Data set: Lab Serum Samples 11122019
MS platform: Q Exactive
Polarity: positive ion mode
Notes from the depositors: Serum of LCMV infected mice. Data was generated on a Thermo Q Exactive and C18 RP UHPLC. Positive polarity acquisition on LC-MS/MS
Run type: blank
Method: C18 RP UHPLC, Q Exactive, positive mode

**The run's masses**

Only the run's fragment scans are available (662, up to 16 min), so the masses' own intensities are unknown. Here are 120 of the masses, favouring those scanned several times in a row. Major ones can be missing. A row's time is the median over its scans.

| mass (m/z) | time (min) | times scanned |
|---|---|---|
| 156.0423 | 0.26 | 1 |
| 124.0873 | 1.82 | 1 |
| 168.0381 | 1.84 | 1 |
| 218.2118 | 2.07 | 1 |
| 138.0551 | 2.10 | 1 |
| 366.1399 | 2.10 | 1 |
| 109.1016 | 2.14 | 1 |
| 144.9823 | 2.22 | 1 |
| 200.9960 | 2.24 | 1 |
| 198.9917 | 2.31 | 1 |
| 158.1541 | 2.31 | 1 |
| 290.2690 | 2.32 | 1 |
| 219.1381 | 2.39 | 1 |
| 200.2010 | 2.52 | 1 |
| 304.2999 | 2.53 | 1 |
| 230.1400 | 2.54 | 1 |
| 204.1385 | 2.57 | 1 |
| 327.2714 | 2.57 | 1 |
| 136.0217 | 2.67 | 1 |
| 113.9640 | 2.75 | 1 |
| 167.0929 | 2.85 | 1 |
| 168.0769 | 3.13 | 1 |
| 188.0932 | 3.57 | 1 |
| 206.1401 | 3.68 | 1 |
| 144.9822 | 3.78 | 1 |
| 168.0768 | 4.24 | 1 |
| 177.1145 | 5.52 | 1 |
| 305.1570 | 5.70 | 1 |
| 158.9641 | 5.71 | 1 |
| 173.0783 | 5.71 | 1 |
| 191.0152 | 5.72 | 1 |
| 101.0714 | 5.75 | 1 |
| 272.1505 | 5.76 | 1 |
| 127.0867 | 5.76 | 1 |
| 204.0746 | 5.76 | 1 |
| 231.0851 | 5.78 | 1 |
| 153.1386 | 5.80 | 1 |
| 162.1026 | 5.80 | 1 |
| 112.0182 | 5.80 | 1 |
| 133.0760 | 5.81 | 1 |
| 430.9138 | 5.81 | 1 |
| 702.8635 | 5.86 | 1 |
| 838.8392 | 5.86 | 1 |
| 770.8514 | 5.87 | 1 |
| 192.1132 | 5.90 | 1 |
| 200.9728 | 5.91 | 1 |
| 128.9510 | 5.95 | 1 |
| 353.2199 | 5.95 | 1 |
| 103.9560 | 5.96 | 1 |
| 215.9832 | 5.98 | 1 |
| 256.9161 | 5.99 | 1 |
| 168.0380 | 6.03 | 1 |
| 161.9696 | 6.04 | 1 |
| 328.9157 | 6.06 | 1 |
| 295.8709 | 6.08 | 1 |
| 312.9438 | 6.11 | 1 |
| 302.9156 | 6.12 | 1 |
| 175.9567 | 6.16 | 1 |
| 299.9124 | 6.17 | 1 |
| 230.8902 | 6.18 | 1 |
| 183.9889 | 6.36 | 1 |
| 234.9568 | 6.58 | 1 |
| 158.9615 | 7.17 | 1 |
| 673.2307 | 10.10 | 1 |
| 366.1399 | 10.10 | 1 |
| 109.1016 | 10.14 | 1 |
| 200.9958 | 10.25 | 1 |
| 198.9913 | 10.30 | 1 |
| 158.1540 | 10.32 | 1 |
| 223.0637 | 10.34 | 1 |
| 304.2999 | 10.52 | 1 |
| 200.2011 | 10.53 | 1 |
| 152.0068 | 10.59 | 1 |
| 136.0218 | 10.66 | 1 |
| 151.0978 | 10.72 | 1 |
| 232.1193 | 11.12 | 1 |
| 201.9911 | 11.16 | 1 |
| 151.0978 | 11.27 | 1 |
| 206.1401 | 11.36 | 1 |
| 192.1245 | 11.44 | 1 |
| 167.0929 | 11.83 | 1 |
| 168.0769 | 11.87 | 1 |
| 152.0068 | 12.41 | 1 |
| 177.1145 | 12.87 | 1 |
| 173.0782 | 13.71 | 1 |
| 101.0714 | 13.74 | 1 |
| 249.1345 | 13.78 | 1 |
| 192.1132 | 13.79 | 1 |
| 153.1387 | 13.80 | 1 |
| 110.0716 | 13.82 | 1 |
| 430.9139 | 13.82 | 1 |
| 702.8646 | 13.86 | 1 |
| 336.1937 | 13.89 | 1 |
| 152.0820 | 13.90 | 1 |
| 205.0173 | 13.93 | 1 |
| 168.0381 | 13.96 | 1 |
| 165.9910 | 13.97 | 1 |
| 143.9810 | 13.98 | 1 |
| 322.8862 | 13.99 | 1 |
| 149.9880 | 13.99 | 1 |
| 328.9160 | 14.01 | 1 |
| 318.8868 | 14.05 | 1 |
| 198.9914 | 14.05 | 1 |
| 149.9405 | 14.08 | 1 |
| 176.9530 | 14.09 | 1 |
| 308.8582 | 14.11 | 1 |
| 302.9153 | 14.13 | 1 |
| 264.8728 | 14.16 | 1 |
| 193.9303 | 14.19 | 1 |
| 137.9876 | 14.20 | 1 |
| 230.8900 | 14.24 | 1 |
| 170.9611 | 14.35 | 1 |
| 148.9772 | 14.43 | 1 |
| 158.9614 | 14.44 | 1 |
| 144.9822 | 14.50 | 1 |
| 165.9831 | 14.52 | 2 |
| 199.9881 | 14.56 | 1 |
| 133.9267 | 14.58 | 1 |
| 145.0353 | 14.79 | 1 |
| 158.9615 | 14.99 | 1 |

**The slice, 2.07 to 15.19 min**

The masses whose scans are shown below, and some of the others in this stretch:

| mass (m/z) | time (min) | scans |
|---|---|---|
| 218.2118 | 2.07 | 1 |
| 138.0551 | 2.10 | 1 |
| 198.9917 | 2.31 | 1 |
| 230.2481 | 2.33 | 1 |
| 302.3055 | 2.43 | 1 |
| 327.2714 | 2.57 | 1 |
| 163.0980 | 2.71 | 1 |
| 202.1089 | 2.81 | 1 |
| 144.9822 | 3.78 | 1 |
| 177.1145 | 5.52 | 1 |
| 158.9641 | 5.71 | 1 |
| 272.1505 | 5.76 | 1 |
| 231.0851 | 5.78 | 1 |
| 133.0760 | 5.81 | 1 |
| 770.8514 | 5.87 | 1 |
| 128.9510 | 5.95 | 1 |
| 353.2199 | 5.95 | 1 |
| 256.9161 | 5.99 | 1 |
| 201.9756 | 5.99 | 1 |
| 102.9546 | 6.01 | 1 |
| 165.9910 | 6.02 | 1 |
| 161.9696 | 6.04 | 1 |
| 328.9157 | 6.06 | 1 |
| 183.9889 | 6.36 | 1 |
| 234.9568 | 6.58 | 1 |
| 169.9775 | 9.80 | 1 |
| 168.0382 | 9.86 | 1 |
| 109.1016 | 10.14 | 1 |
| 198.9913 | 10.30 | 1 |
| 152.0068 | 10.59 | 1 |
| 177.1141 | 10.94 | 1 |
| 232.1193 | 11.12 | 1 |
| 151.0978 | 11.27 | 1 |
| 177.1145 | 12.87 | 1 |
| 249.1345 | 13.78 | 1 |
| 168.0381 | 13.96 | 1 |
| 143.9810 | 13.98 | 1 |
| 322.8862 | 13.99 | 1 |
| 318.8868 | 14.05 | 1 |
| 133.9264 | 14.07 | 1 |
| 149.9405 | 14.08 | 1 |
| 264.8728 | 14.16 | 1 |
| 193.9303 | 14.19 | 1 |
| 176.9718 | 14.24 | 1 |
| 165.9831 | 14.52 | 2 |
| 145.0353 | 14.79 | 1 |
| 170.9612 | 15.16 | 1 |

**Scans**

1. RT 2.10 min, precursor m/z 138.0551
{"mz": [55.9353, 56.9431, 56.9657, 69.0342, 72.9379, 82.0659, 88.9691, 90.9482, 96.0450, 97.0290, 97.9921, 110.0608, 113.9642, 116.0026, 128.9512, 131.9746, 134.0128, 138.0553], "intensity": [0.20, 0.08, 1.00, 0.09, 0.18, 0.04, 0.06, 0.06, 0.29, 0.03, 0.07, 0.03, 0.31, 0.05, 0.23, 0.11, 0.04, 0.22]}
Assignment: Ion formula probably C7H8NO2+. Much of the strong signal is not assigned to this ion.

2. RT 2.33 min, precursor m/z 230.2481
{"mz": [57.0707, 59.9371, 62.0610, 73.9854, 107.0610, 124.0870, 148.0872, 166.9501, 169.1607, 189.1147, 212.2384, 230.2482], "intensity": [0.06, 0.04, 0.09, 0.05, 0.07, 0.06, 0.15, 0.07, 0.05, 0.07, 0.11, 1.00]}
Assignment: Likely formula C14H31NO ([M+H]+, ion C14H32NO+).

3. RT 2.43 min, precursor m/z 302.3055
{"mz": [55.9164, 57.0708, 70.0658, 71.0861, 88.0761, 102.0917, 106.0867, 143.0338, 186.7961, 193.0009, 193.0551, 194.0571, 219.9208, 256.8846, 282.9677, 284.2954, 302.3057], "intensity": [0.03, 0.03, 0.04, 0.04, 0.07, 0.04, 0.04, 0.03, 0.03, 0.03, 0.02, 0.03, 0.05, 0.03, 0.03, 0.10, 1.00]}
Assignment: Ion formula C18H40NO2+; adduct and structure open.
Peak formulas, by exact mass: 302.3057 = C18H40NO2+ precursor; 284.2954 = C18H38NO+ (H2O lost); 106.0867 = C4H12NO2+ (C14H28 lost); 102.0917 = C5H12NO+; 88.0761 = C4H10NO+; 71.0861 = C5H11+; 70.0658 = C4H8N+; 57.0708 = C4H9+

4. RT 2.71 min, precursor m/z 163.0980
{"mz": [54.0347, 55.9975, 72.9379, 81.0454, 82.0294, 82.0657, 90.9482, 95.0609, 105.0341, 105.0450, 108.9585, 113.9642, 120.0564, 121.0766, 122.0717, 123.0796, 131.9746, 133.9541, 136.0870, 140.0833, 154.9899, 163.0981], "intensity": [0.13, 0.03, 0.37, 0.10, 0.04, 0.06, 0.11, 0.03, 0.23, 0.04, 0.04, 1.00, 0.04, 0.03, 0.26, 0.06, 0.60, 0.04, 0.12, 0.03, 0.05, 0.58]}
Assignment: Ion formula C8H11N4+; adduct and structure open. A better scan would help confirm this. Much of the strong signal is not assigned to this ion.

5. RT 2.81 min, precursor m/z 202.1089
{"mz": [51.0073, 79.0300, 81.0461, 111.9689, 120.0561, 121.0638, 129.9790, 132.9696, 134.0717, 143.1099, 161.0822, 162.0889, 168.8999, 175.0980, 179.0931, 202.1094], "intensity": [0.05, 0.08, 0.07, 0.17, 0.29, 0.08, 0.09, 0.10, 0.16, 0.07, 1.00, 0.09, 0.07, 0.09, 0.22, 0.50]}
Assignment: Ion formula C10H12N5+; adduct and structure open. A better scan would help confirm this.
Peak formulas, by exact mass: 202.1094 = C10H12N5+ precursor; 175.0980 = C9H11N4+ (HCN lost); 161.0822 = C8H9N4+ (C2H3N lost); 134.0717 = C7H8N3+ (C3H4N2 lost); 120.0561 = C6H6N3+ (C4H6N2 lost); 81.0461 = C4H5N2+ (C6H7N3 lost); 79.0300 = C4H3N2+ (C6H9N3 lost)

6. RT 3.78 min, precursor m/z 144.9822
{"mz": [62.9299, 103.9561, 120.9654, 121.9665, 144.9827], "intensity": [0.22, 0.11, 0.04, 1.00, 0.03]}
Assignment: Likely inorganic or metal-containing ion.

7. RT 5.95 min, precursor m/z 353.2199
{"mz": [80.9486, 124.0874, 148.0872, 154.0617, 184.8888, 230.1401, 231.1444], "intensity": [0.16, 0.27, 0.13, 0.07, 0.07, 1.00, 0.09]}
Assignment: Low-mass fragments fit 154.0617 C6H8N3O2+, 148.0872 C8H10N3+, 124.0874 C6H10N3+.

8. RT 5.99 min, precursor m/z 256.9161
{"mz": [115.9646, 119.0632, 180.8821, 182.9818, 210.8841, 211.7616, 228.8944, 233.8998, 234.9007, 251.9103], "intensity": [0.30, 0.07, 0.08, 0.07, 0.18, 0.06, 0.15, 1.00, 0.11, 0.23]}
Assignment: Likely inorganic or metal-containing ion.

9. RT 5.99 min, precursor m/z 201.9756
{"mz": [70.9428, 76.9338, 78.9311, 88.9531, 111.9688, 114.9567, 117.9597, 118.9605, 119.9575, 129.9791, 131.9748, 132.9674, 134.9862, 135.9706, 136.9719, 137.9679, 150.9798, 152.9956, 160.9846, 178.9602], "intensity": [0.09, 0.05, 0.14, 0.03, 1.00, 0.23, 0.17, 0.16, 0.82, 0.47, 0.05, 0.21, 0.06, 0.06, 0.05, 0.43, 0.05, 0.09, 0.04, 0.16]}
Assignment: Likely inorganic or metal-containing ion.

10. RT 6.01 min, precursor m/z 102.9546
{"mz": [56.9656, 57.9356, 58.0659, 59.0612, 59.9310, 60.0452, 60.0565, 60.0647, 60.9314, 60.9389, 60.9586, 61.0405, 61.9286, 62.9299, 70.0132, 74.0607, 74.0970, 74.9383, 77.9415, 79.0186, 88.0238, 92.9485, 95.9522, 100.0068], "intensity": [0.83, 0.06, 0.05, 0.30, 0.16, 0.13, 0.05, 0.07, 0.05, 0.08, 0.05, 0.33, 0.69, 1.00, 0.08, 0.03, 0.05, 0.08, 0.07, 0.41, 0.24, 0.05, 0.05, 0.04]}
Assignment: Likely inorganic or metal-containing ion.

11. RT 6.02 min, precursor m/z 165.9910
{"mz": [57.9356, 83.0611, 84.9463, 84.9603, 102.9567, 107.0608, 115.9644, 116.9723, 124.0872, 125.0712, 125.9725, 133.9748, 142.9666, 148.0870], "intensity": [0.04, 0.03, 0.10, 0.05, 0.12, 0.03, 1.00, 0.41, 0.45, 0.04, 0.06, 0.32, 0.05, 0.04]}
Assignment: Likely inorganic or metal-containing ion.

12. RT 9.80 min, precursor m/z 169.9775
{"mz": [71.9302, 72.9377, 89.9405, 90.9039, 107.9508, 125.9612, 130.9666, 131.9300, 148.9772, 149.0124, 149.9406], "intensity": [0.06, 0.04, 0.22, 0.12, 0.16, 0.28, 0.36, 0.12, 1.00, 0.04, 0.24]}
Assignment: Likely inorganic or metal-containing ion.

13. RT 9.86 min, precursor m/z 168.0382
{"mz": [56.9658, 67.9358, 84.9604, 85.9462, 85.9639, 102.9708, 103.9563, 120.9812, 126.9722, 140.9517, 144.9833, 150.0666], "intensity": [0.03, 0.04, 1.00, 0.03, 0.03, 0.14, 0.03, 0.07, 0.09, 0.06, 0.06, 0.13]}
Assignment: Likely inorganic or metal-containing ion.

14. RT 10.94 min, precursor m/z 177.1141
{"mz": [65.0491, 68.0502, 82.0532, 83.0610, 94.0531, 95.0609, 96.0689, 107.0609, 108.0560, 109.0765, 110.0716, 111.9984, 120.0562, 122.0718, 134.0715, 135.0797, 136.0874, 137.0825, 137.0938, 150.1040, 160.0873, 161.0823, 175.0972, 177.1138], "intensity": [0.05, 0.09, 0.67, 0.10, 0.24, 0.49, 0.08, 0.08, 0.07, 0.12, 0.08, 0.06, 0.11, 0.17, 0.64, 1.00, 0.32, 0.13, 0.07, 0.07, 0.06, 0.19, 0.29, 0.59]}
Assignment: Ranked ion formulas (unconfirmed): C9H13N4+ 0.82. If C9H13N4+: assigned ions: 161.0823 C8H9N4+, 160.0873 C9H10N3+, 150.1040 C8H12N3+, 136.0874 C7H10N3+, 134.0715 C7H8N3+, 122.0718 C6H8N3+, 120.0562 C6H6N3+, 110.0716 C5H8N3+, 109.0765 C6H9N2+, 108.0560 C5H6N3+, 107.0609 C6H7N2+, 95.0609 C5H7N2+, 83.0610 C4H7N2+, 68.0502 C4H6N+.

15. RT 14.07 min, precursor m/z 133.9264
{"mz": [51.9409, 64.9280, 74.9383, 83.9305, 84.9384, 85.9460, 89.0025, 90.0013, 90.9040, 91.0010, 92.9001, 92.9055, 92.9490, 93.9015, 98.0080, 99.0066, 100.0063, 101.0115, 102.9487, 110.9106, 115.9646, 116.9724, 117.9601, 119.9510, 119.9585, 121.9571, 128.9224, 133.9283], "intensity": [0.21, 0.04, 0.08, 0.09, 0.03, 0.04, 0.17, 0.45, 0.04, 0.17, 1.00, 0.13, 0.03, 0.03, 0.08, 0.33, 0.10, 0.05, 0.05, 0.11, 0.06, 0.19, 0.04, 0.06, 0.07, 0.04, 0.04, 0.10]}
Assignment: Likely inorganic or metal-containing ion.

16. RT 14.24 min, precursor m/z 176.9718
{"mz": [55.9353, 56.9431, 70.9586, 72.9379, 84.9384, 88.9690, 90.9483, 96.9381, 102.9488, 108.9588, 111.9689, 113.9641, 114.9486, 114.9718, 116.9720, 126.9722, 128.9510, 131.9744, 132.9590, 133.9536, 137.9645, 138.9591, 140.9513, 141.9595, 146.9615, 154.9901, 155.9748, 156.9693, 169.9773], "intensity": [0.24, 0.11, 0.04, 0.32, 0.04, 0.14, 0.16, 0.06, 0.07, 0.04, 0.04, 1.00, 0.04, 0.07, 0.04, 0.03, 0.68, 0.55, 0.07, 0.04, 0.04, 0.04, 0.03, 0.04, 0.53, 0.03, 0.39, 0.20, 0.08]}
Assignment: Likely inorganic or metal-containing ion.

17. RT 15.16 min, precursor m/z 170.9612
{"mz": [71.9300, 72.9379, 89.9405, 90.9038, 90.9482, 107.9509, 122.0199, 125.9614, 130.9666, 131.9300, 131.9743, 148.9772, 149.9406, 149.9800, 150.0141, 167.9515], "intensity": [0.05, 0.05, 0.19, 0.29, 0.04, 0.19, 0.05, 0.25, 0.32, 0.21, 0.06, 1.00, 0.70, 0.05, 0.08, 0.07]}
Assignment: Likely inorganic or metal-containing ion.

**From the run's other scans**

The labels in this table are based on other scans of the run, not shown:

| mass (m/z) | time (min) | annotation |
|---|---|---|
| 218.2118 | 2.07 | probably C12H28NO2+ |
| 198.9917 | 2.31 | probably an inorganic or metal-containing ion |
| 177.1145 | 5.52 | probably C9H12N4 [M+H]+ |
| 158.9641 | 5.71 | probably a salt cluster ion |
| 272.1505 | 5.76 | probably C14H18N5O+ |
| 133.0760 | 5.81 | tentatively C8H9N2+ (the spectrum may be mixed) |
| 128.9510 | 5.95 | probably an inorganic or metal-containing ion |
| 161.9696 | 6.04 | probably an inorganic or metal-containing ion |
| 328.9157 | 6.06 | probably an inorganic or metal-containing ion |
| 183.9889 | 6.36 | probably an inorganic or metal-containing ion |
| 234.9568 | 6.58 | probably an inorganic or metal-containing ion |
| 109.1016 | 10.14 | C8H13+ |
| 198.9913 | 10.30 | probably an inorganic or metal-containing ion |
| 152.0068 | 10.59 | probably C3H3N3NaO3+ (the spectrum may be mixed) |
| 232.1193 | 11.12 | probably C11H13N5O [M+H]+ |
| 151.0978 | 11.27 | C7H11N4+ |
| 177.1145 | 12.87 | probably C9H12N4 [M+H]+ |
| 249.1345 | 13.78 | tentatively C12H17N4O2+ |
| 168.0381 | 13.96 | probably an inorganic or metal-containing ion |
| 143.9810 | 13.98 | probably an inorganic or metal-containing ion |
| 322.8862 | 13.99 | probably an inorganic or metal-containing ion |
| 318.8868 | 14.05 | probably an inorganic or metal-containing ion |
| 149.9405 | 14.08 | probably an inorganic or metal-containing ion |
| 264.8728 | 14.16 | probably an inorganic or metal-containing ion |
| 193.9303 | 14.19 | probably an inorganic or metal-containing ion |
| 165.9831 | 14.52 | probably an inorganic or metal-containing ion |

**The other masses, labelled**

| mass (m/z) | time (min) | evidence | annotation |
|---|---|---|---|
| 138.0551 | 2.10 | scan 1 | tentatively C7H8NO2+ (the spectrum may be mixed) |
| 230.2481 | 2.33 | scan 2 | probably C14H31NO [M+H]+ |
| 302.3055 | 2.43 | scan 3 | C18H40NO2+ |
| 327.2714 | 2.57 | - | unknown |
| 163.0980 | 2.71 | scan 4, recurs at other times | probably C8H11N4+ (the spectrum may be mixed) (perhaps background, or a peak's tail) |
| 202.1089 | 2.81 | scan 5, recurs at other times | probably C10H12N5+ (perhaps background, or a peak's tail) |
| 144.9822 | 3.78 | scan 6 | probably an inorganic or metal-containing ion |
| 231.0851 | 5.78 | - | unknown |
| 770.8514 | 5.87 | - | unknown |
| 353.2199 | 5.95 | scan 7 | unknown |
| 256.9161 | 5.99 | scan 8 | probably an inorganic or metal-containing ion |
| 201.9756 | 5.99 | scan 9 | probably an inorganic or metal-containing ion |
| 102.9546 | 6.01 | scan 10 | probably an inorganic or metal-containing ion |
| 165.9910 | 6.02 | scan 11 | probably an inorganic or metal-containing ion |
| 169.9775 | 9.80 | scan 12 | probably an inorganic or metal-containing ion |
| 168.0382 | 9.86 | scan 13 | probably an inorganic or metal-containing ion |
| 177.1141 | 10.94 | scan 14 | unknown |
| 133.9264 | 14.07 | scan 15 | probably an inorganic or metal-containing ion |
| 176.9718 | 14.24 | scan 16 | probably an inorganic or metal-containing ion |
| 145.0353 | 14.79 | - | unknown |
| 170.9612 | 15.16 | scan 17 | probably an inorganic or metal-containing ion |